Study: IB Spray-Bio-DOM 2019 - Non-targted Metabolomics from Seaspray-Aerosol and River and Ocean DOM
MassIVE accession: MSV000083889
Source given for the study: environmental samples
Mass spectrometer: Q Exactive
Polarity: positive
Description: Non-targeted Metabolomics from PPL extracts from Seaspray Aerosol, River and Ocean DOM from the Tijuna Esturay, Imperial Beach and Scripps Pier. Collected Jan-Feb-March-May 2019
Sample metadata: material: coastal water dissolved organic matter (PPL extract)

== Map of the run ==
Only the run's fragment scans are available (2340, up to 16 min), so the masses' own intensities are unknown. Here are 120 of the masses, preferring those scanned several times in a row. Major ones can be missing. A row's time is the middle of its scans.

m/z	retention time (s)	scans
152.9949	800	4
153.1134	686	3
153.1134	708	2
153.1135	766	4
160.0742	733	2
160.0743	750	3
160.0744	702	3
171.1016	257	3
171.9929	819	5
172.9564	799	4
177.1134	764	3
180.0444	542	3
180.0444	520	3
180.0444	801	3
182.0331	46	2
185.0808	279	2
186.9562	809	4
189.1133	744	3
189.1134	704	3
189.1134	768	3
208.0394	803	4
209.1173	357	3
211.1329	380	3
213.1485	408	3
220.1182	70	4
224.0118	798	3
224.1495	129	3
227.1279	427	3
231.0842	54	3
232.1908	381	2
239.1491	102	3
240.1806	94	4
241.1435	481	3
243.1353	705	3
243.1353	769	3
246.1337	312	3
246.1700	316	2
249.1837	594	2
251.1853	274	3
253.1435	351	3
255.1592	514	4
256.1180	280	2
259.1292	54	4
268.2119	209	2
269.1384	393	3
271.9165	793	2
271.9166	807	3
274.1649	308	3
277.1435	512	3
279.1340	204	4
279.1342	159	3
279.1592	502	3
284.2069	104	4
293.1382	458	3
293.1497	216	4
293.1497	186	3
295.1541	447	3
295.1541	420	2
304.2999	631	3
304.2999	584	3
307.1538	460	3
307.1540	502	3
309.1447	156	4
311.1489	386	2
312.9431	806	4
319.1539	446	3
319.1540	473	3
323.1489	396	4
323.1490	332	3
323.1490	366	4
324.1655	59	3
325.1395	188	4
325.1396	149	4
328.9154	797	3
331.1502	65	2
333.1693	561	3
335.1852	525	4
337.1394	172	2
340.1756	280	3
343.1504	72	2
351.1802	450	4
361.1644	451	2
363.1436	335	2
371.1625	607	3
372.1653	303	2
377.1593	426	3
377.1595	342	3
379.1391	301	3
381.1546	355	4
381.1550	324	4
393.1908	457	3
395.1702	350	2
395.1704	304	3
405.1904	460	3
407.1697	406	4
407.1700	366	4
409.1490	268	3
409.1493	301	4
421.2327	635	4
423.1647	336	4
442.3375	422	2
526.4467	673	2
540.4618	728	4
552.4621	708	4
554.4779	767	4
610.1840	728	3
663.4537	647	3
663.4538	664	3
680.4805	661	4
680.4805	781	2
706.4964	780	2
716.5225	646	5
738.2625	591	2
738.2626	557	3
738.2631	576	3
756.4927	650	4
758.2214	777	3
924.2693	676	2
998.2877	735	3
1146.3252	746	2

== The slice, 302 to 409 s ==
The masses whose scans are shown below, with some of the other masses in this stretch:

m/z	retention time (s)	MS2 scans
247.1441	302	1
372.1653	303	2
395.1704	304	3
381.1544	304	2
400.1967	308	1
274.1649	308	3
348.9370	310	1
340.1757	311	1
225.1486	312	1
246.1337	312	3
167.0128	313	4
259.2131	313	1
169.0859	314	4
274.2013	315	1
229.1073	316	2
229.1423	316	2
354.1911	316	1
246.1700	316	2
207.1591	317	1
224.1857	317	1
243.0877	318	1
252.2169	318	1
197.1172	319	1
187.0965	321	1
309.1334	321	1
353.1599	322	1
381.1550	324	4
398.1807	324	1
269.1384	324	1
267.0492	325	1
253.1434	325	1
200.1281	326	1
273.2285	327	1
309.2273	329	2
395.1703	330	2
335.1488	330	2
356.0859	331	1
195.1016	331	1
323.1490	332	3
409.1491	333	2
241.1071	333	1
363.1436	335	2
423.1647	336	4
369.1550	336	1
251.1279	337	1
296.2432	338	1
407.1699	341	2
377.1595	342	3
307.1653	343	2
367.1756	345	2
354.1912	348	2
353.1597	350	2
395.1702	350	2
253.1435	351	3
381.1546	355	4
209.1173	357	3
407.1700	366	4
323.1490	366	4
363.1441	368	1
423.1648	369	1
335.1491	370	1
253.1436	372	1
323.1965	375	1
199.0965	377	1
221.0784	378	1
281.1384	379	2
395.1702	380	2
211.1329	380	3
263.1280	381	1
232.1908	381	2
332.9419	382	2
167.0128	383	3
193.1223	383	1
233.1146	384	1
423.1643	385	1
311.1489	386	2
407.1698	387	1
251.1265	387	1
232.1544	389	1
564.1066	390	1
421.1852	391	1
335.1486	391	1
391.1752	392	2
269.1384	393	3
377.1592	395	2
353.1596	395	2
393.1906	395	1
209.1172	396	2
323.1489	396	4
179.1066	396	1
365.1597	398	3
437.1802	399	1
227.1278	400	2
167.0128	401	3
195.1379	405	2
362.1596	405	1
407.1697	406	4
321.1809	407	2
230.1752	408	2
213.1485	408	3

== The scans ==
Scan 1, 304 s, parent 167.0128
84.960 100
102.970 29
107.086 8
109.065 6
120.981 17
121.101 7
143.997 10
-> Reads as inorganic or metal-containing ion.

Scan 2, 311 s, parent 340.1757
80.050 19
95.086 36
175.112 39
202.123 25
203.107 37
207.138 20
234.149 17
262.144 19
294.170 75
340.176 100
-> C17H26NO6+; most likely C17H25NO6 as [M+H]+. No structure assigned. Likely class: Carboxylic acids and derivatives.
Annotated peaks:
340.176 precursor
294.170 C16H24NO4+ (loss of CH2O2)
262.144 C15H20NO3+ (loss of C2H6O3)
234.149 C14H20NO2+
207.138 C13H19O2+
203.107 C13H15O2+
202.123 C13H16NO+
175.112 C12H15O+
95.086 C7H11+
80.050 C5H6N+

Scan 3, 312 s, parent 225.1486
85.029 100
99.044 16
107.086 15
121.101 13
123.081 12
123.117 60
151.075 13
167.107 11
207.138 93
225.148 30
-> The ion is C13H21O3+.
Annotated peaks:
225.148 precursor
207.138 C13H19O2+ (loss of H2O)
167.107 C10H15O2+ (loss of C3H6O)
151.075 C9H11O2+ (loss of C4H10O)
123.117 C9H15+
123.081 C8H11O+
121.101 C9H13+
107.086 C8H11+
99.044 C5H7O2+
85.029 C4H5O2+

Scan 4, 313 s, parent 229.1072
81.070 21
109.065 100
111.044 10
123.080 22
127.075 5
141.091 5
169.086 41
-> C11H17O5+; most likely C11H16O5 as [M+H]+. No structure assigned.
Annotated peaks:
169.086 C9H13O3+ (loss of C2H4O2)
141.091 C8H13O2+ (loss of C3H4O3)
127.075 C7H11O2+
123.080 C8H11O+
111.044 C6H7O2+
109.065 C7H9O+
81.070 C6H9+

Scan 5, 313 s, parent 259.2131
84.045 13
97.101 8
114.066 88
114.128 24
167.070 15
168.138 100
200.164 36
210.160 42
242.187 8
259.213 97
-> C12H27N4O2+; most likely C12H26N4O2 as [M+H]+. No structure assigned.
Annotated peaks:
259.213 precursor
242.187 C12H24N3O2+ (loss of NH3)
210.160 C11H20N3O+
200.164 C11H22NO2+ (loss of CH5N3)
168.138 C10H18NO+ (loss of C2H9N3O)
114.128 C7H16N+
114.066 C4H8N3O+
97.101 C7H13+
84.045 C4H6NO+

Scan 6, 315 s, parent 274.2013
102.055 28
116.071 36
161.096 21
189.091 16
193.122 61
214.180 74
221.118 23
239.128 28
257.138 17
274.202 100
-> Tentatively CCCCCC(CC)NC(C(=O)O)C(C)OC(C)=O or a related isomer (C14H27NO4, [M+H]+).
Structure candidates for C14H27NO4 [M+H]+, most likely first:
CCCCCC(CC)NC(C(=O)O)C(C)OC(C)=O, p=13%
3-[2-carboxyethyl(octyl)amino]propanoic acid, CCCCCCCCN(CCC(=O)O)CCC(=O)O, p=4%
none of these, p=83%
Annotated peaks:
274.202 precursor
214.180 C12H24NO2+ (loss of C2H4O2)
193.122 C12H17O2+
161.096 C11H13O+
116.071 C5H10NO2+
102.055 C4H8NO2+

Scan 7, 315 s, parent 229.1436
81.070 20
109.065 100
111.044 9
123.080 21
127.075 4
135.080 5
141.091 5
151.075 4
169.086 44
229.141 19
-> C12H21O4+; most likely C12H20O4 as [M+H]+. No structure assigned.
Annotated peaks:
229.141 precursor
169.086 C9H13O3+ (loss of C3H8O)
151.075 C9H11O2+
141.091 C8H13O2+ (loss of C4H8O2)
135.080 C9H11O+
127.075 C7H11O2+
123.080 C8H11O+
111.044 C6H7O2+
109.065 C7H9O+
81.070 C6H9+

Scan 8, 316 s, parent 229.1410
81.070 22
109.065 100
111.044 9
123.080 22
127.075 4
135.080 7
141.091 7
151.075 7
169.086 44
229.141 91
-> Tentatively Triethylene glycol monobutyl ether, CCCCOCCOCCOCCO or a related isomer (C10H22O4, [M+Na]+). Likely class: Organooxygen compounds. This ion alone may not settle the call.
Annotated peaks:
229.141 precursor
141.091 C8H13O2+
127.075 C7H11O2+
123.080 C8H11O+
109.065 C7H9O+
81.070 C6H9+

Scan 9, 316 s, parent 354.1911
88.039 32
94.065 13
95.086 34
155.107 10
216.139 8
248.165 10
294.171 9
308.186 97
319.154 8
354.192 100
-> The ion is C18H28NO6+. Likely class: Carboxylic acids and derivatives.
Annotated peaks:
354.192 precursor
319.154 C18H23O5+ (loss of H2O + NH3)
308.186 C17H26NO4+ (loss of CH2O2)
294.171 C16H24NO4+ (loss of C2H4O2)
248.165 C15H22NO2+
216.139 C14H18NO+
155.107 C9H15O2+
95.086 C7H11+
94.065 C6H8N+
88.039 C3H6NO2+

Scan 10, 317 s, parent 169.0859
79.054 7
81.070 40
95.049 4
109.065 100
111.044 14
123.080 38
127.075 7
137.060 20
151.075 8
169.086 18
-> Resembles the [M+H-H2O]+ spectrum of Vanylglycol (COc1cc(C(O)CO)ccc1O, m/z 167.0703); the precursor differs by +H2. Ion formula C9H13O3+. Reads as two more hydrogens (a reduced form). Treat the relationship as a lead only.
Annotated peaks:
169.086 precursor
151.075 C9H11O2+ (loss of H2O)
137.060 C8H9O2+ (loss of CH4O)
127.075 C7H11O2+ (loss of C2H2O)
123.080 C8H11O+ (loss of CH2O2)
111.044 C6H7O2+ (loss of C3H6O)
109.065 C7H9O+ (loss of C2H4O2)
95.049 C6H7O+ (loss of C3H6O2)
81.070 C6H9+ (loss of C3H4O3)
79.054 C6H7+ (loss of C3H6O3)

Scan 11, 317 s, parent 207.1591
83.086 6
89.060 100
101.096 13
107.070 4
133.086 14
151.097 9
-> The ion is C10H23O4+. Likely class: Organooxygen compounds.
Annotated peaks:
151.097 C6H15O4+ (loss of C4H8)
133.086 C6H13O3+ (loss of C4H10O)
107.070 C4H11O3+
101.096 C6H13O+
89.060 C4H9O2+
83.086 C6H11+

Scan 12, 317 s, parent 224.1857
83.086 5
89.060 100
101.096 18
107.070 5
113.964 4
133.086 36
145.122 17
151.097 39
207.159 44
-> [M+NH4]+ of C10H22O4: Triethylene glycol monobutyl ether, CCCCOCCOCCOCCO. Likely class: Organooxygen compounds.
Structure candidates for C10H22O4 [M+NH4]+, most likely first:
Triethylene glycol monobutyl ether, CCCCOCCOCCOCCO, p=98%
none of these, p=2%
Annotated peaks:
207.159 C10H23O4+ (loss of NH3)
151.097 C6H15O4+ (loss of C4H11N)
145.122 C8H17O2+
107.070 C4H11O3+
101.096 C6H13O+
89.060 C4H9O2+
83.086 C6H11+

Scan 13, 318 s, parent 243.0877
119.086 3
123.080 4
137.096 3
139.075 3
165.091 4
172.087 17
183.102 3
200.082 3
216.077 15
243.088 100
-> [M+H]+ of C12H10N4O2; probably lumichrome, Cc1cc2nc3[nH]c(=O)[nH]c(=O)c3nc2cc1C or a near isomer.
Annotated peaks:
243.088 precursor
216.077 C11H10N3O2+ (loss of HCN)
200.082 C11H10N3O+ (loss of HNCO)
172.087 C10H10N3+ (loss of C2HNO2)
119.086 C9H11+

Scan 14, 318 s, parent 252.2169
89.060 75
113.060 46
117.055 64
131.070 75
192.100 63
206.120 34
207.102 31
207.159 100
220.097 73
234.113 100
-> Ion formula probably C12H30NO4+. A better scan would help confirm this.

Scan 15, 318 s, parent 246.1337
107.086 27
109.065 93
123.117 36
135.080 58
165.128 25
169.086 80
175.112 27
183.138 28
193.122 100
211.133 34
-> Elutes with scan 4, and together they fit one molecule, C11H16O5, as [M+H]+ there and [M+NH4]+ here. That would make the ion C11H20NO5+.
Annotated peaks:
169.086 C9H13O3+ (loss of C2H7NO2)
135.080 C9H11O+
123.117 C9H15+
109.065 C7H9O+
107.086 C8H11+

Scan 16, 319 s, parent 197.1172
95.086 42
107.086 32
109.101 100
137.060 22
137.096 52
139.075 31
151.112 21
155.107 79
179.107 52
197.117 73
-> [M+H]+ of C11H16O3; best candidate, uncertain: Loliolide, CC1(C)CC(O)CC2(C)OC(=O)C=C12.
Structure candidates for C11H16O3 [M+H]+, most likely first:
Loliolide, CC1(C)CC(O)CC2(C)OC(=O)C=C12, p=54%
2-acetyl-4,4,6-trimethylcyclohexane-1,3-dione, CC(=O)C1C(=O)C(C)CC(C)(C)C1=O, p=3%
none of these, p=43%
Annotated peaks:
197.117 precursor
179.107 C11H15O2+ (loss of H2O)
155.107 C9H15O2+ (loss of C2H2O)
151.112 C10H15O+ (loss of CH2O2)
139.075 C8H11O2+ (loss of C3H6O)
137.096 C9H13O+ (loss of C2H4O2)
137.060 C8H9O2+ (loss of C3H8O)
109.101 C8H13+ (loss of C3H4O3)
107.086 C8H11+ (loss of C3H6O3)
95.086 C7H11+

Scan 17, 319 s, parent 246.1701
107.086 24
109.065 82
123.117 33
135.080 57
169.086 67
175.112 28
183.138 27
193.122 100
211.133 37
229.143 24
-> The ion is C12H24NO4+.
Annotated peaks:
229.143 C12H21O4+ (loss of NH3)
211.133 C12H19O3+ (loss of H2O + NH3)
193.122 C12H17O2+ (loss of 2 H2O + NH3)
183.138 C11H19O2+ (loss of CH5NO2)
175.112 C12H15O+
169.086 C9H13O3+
135.080 C9H11O+
123.117 C9H15+
109.065 C7H9O+
107.086 C8H11+

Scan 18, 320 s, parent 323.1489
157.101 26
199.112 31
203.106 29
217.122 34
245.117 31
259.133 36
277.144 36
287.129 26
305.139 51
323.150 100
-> C17H23O6+; most likely C17H22O6 as [M+H]+. No structure assigned.
Annotated peaks:
323.150 precursor
305.139 C17H21O5+ (loss of H2O)
287.129 C17H19O4+ (loss of 2 H2O)
277.144 C16H21O4+ (loss of CH2O2)
259.133 C16H19O3+ (loss of CH2O2 + H2O)
245.117 C15H17O3+ (loss of C2H6O3)
217.122 C14H17O2+
203.106 C13H15O2+
199.112 C14H15O+
157.101 C12H13+

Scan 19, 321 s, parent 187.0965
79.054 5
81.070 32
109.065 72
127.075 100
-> The ion is C9H15O4+.
Annotated peaks:
127.075 C7H11O2+ (loss of C2H4O2)
109.065 C7H9O+ (loss of C2H6O3)
81.070 C6H9+
79.054 C6H7+

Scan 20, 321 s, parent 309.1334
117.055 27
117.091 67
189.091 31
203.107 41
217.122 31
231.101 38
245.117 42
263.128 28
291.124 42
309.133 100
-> The ion is C16H21O6+.
Annotated peaks:
309.133 precursor
291.124 C16H19O5+ (loss of H2O)
263.128 C15H19O4+ (loss of CH2O2)
245.117 C15H17O3+ (loss of CH2O2 + H2O)
231.101 C14H15O3+ (loss of C2H6O3)
217.122 C14H17O2+ (loss of C2H4O4)
203.107 C13H15O2+
189.091 C12H13O2+
117.091 C6H13O2+
117.055 C5H9O3+

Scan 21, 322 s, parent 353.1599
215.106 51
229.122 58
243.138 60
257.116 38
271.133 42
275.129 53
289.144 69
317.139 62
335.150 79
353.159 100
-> C18H25O7+; most likely C18H24O7 as [M+H]+. No structure assigned.
Annotated peaks:
353.159 precursor
317.139 C18H21O5+ (loss of 2 H2O)
289.144 C17H21O4+ (loss of CH2O2 + H2O)
275.129 C16H19O4+ (loss of C2H6O3)
271.133 C17H19O3+
243.138 C16H19O2+
229.122 C15H17O2+
215.106 C14H15O2+

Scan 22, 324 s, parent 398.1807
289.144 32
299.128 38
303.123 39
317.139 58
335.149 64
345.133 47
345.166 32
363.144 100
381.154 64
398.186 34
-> The ion is C19H28NO8+.
Annotated peaks:
381.154 C19H25O8+ (loss of NH3)
363.144 C19H23O7+ (loss of H2O + NH3)
345.133 C19H21O6+ (loss of 2 H2O + NH3)
335.149 C18H23O6+ (loss of CH5NO2)
317.139 C18H21O5+
303.123 C17H19O5+
299.128 C18H19O4+
289.144 C17H21O4+

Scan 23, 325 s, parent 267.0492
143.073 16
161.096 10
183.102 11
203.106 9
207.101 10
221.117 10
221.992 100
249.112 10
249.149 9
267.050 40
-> C12H16BrN2+; most likely C12H15BrN2 as [M+H]+. No structure assigned. Likely class: Indoles and derivatives.
Annotated peaks:
267.050 precursor
221.992 C10H9BrN+ (loss of C2H7N)
143.073 C10H9N+•

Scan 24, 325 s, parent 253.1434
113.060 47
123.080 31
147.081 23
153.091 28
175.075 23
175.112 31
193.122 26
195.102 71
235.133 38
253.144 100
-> The ion is C14H21O4+.
Annotated peaks:
253.144 precursor
235.133 C14H19O3+ (loss of H2O)
195.102 C11H15O3+ (loss of C3H6O)
193.122 C12H17O2+ (loss of C2H4O2)
175.112 C12H15O+ (loss of C2H6O3)
175.075 C11H11O2+
153.091 C9H13O2+
147.081 C10H11O+
123.080 C8H11O+
113.060 C6H9O2+

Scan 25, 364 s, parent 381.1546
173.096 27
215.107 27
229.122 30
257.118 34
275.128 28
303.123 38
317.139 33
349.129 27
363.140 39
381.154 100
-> C19H25O8+; most likely C19H24O8 as [M+H]+. No structure assigned.
Annotated peaks:
381.154 precursor
349.129 C18H21O7+ (loss of CH4O)
317.139 C18H21O5+ (loss of CH2O2 + H2O)
303.123 C17H19O5+ (loss of C2H6O3)
275.128 C16H19O4+
257.118 C16H17O3+
229.122 C15H17O2+
215.107 C14H15O2+
173.096 C12H13O+

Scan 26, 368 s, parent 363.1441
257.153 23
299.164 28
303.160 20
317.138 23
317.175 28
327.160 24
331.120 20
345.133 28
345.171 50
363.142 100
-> C19H23O7+; most likely C19H22O7 as [M+H]+. No structure assigned.
Annotated peaks:
363.142 precursor
345.133 C19H21O6+ (loss of H2O)
317.138 C18H21O5+ (loss of CH2O2)
257.153 C17H21O2+

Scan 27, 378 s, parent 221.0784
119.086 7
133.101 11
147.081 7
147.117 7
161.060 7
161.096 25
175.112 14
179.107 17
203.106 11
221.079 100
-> C10H14NaO4+; most likely C10H14O4 as [M+Na]+. No structure assigned.

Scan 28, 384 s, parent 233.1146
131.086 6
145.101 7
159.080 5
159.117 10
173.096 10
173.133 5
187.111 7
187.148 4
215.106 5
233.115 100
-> C12H18NaO3+; most likely C12H18O3 as [M+Na]+. No structure assigned.
Annotated peaks:
233.115 precursor
173.096 C12H13O+
159.117 C12H15+
159.080 C11H11O+
145.101 C11H13+
131.086 C10H11+

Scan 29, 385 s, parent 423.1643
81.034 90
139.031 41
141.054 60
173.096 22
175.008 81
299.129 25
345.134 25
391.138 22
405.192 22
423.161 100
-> Mass differences fit CH4O to 391.138. Low-mass fragments fit 141.054 C7H9O3+, 81.034 C5H5O+. Formula: undetermined. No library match.

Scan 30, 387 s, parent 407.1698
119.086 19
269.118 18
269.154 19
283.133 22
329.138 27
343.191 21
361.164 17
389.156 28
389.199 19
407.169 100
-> C21H27O8+; most likely C21H26O8 as [M+H]+. No structure assigned.
Structure candidates for C21H26O8 [M+H]+, most likely first:
Ailantinol A, COC(=O)C(C)C1CC(=O)OC2CC3C(C)=CC(=O)C(O)C3(C)C3C(=O)OCC213, p=19%
C=C1C(O)C2(O)OCC34C(CC5C(C)=CC(=O)C(O)C5(C)C23)OC(=O)C(OC)C14, p=4%
none of these, p=77%
Annotated peaks:
407.169 precursor
361.164 C20H25O6+ (loss of CH2O2)
329.138 C19H21O5+ (loss of C2H6O3)
283.133 C18H19O3+
269.154 C18H21O2+
269.118 C17H17O3+
119.086 C9H11+

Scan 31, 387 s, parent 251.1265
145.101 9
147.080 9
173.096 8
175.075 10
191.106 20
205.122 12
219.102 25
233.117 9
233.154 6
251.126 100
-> Mass differences fit H2O to 233.117, CH2O2 to 205.122, C2H4O2 to 191.106. Low-mass fragments fit 145.101 C11H13+. Formula: undetermined. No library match.

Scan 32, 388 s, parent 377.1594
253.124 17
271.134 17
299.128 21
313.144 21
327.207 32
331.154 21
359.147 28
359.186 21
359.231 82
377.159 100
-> The ion is C20H25O7+.
Annotated peaks:
377.159 precursor
331.154 C19H23O5+ (loss of CH2O2)
313.144 C19H21O4+ (loss of CH2O2 + H2O)
299.128 C18H19O4+ (loss of C2H6O3)
271.134 C17H19O3+

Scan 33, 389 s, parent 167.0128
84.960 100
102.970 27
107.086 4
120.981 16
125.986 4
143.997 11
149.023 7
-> Reads as inorganic or metal-containing ion.

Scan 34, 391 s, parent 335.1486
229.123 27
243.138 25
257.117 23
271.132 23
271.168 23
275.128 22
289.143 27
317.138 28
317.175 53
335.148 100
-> C18H23O6+; most likely C18H22O6 as [M+H]+. No structure assigned.
Annotated peaks:
335.148 precursor
317.138 C18H21O5+ (loss of H2O)
289.143 C17H21O4+ (loss of CH2O2)
275.128 C16H19O4+ (loss of C2H4O2)
271.132 C17H19O3+ (loss of CH2O2 + H2O)
257.117 C16H17O3+ (loss of C2H6O3)
243.138 C16H19O2+ (loss of C2H4O4)
229.123 C15H17O2+

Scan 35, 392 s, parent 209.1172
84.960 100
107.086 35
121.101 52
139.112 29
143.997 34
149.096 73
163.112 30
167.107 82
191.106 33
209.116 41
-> The ion is C12H17O3+.
Annotated peaks:
209.116 precursor
191.106 C12H15O2+ (loss of H2O)
167.107 C10H15O2+ (loss of C2H2O)
163.112 C11H15O+ (loss of CH2O2)
149.096 C10H13O+ (loss of C2H4O2)
139.112 C9H15O+ (loss of C3H2O2)
121.101 C9H13+ (loss of C3H4O3)
107.086 C8H11+

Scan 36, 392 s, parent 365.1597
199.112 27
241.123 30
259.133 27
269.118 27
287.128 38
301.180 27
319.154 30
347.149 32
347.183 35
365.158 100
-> C19H25O7+; most likely C19H24O7 as [M+H]+. No structure assigned.
Annotated peaks:
365.158 precursor
347.149 C19H23O6+ (loss of H2O)
319.154 C18H23O5+ (loss of CH2O2)
287.128 C17H19O4+ (loss of C2H6O3)
269.118 C17H17O3+
259.133 C16H19O3+
241.123 C16H17O2+
199.112 C14H15O+

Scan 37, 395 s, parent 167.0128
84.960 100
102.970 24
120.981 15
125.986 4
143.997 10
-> Reads as inorganic or metal-containing ion.

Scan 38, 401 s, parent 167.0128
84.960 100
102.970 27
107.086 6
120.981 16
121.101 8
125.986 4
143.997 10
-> Reads as inorganic or metal-containing ion.

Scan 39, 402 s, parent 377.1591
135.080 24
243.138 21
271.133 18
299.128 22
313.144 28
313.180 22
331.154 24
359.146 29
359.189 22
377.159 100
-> Ion formula probably C20H25O7+.
Structure candidates for C20H24O7 [M+H]+, most likely first:
Shinjudilactone, CC1=CC(=O)C(O)C2(C)C1CC1OC(=O)CC3C(C)C4(O)C(=O)OCC13C42, p=15%
C=C1CC23CC1(O)CCC2C12OC(=O)C(C)(C(=O)CC1O)C2C3C(=O)OC, p=4%
none of these, p=81%
Annotated peaks:
377.159 precursor
331.154 C19H23O5+ (loss of CH2O2)
313.144 C19H21O4+ (loss of CH2O2 + H2O)
299.128 C18H19O4+ (loss of C2H6O3)
271.133 C17H19O3+
243.138 C16H19O2+
135.080 C9H11O+

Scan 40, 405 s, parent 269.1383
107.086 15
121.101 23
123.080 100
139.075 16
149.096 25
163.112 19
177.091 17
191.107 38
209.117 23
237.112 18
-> The ion is C14H21O5+.
Annotated peaks:
237.112 C13H17O4+ (loss of CH4O)
209.117 C12H17O3+ (loss of C2H4O2)
191.107 C12H15O2+ (loss of C2H6O3)
177.091 C11H13O2+ (loss of C3H8O3)
163.112 C11H15O+
149.096 C10H13O+
139.075 C8H11O2+
123.080 C8H11O+
121.101 C9H13+
107.086 C8H11+

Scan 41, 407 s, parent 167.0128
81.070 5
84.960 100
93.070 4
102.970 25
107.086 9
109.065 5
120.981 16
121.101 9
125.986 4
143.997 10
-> Reads as inorganic or metal-containing ion.

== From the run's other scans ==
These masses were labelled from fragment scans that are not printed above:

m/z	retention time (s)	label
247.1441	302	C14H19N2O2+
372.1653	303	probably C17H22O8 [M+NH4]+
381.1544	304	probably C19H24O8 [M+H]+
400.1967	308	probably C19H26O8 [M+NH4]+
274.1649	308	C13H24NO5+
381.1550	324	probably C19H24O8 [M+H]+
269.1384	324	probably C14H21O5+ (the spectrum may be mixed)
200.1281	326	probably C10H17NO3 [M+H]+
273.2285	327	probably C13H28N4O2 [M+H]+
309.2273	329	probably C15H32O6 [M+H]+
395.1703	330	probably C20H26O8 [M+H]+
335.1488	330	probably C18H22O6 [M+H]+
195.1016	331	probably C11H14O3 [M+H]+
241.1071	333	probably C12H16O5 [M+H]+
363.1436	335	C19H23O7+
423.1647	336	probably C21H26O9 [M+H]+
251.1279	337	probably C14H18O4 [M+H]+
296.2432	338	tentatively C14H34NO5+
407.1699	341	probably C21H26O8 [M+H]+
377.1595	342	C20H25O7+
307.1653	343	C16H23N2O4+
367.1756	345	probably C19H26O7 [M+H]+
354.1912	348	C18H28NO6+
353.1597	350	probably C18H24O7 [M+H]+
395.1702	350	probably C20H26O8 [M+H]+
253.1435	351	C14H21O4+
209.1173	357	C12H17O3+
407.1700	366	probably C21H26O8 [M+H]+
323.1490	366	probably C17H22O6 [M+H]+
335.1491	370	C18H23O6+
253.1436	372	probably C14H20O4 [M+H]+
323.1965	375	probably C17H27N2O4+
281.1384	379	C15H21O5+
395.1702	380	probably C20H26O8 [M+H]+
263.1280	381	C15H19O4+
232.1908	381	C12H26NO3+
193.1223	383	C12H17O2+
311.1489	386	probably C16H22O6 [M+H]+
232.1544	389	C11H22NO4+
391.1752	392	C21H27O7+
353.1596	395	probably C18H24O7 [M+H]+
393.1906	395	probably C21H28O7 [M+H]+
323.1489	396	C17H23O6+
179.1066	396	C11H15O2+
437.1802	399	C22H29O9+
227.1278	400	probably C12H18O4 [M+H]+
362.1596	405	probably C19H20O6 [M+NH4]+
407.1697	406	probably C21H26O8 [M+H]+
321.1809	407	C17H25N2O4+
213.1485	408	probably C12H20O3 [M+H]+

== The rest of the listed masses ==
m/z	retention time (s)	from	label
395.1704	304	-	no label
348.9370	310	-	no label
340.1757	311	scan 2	probably C17H25NO6 [M+H]+
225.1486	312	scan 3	C13H21O3+
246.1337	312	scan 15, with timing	probably [M+NH4]+ of the molecule that gives 229.1073 (C11H16O5)
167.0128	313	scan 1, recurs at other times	probably an inorganic or metal-containing ion (perhaps background, or a peak's tail)
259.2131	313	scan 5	probably C12H26N4O2 [M+H]+
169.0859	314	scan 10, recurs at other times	C9H13O3+ (perhaps background, or a peak's tail)
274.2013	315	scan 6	tentatively CCCCCC(CC)NC(C(=O)O)C(C)OC(C)=O or an isomer, C14H27NO4 [M+H]+
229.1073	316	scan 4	probably C11H16O5 [M+H]+
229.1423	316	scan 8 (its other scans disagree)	tentatively Triethylene glycol monobutyl ether or an isomer, C10H22O4 [M+Na]+, usually a lab contaminant
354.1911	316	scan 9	C18H28NO6+
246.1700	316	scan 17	C12H24NO4+
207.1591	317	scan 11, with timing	probably [M+H]+ of the molecule that gives 224.1857 (Triethylene glycol monobutyl ether), usually a lab contaminant
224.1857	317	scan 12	Triethylene glycol monobutyl ether, C10H22O4 [M+NH4]+, usually a lab contaminant
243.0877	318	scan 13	likely lumichrome or an isomer, C12H10N4O2 [M+H]+
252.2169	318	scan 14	tentatively C12H30NO4+
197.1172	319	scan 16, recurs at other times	tentatively Loliolide, C11H16O3 [M+H]+ (perhaps background, or a peak's tail)
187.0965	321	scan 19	C9H15O4+
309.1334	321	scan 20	C16H21O6+
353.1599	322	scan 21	probably C18H24O7 [M+H]+
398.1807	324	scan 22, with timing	probably [M+NH4]+ of the molecule that gives 381.1550 (C19H24O8)
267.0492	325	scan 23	probably C12H15BrN2 [M+H]+
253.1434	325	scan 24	C14H21O4+
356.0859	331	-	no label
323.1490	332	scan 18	probably C17H22O6 [M+H]+
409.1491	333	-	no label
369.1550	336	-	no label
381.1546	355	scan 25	probably C19H24O8 [M+H]+
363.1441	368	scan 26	probably C19H22O7 [M+H]+
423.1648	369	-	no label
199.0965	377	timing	probably [M+H]+ of the molecule that gives 221.0784 (C10H14O4)
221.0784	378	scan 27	probably C10H14O4 [M+Na]+
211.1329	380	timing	probably [M+H]+ of the molecule that gives 233.1146 (C12H18O3)
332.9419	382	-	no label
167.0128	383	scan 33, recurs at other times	probably an inorganic or metal-containing ion (perhaps background, or a peak's tail)
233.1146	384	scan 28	probably C12H18O3 [M+Na]+
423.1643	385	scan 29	no label
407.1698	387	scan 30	probably C21H26O8 [M+H]+
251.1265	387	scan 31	no label
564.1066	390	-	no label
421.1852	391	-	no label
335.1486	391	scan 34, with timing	probably [M+H-H2O]+ of the molecule that gives 353.1596 (C18H24O7)
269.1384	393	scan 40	C14H21O5+
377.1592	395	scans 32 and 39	C20H25O7+
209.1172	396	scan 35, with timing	probably [M+H-H2O]+ of the molecule that gives 227.1278 (C12H18O4)
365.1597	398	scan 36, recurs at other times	probably C19H24O7 [M+H]+ (perhaps background, or a peak's tail)
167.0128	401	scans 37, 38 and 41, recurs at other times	probably an inorganic or metal-containing ion (perhaps background, or a peak's tail)
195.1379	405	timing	probably [M+H-H2O]+ of the molecule that gives 213.1485 (C12H20O3)
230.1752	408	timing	probably [M+NH4]+ of the molecule that gives 213.1485 (C12H20O3)

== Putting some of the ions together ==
- At 316 s, 2 masses probably come from one molecule, C11H16O5: 229.1073 [M+H]+ and 246.1337 [M+NH4]+.
- At 317 s, 2 masses probably come from one molecule, Triethylene glycol monobutyl ether (C10H22O4), usually a lab contaminant: 224.1857 [M+NH4]+ and 207.1591 [M+H]+.
- At 324 s, 2 masses probably come from one molecule, C19H24O8: 381.1550 [M+H]+ and 398.1807 [M+NH4]+.
- At 378 s, 2 masses probably come from one molecule, C10H14O4: 221.0784 [M+Na]+ and 199.0965 [M+H]+.
- At 384 s, 2 masses probably come from one molecule, C12H18O3: 233.1146 [M+Na]+ and 211.1329 [M+H]+.
- At 395 s, 2 masses probably come from one molecule, C18H24O7: 353.1596 [M+H]+ and 335.1486 [M+H-H2O]+.
- At 400 s, 2 masses probably come from one molecule, C12H18O4: 227.1278 [M+H]+ and 209.1172 [M+H-H2O]+.
- At 408 s, 3 masses probably come from one molecule, C12H20O3: 213.1485 [M+H]+, 230.1752 [M+NH4]+ and 195.1379 [M+H-H2O]+.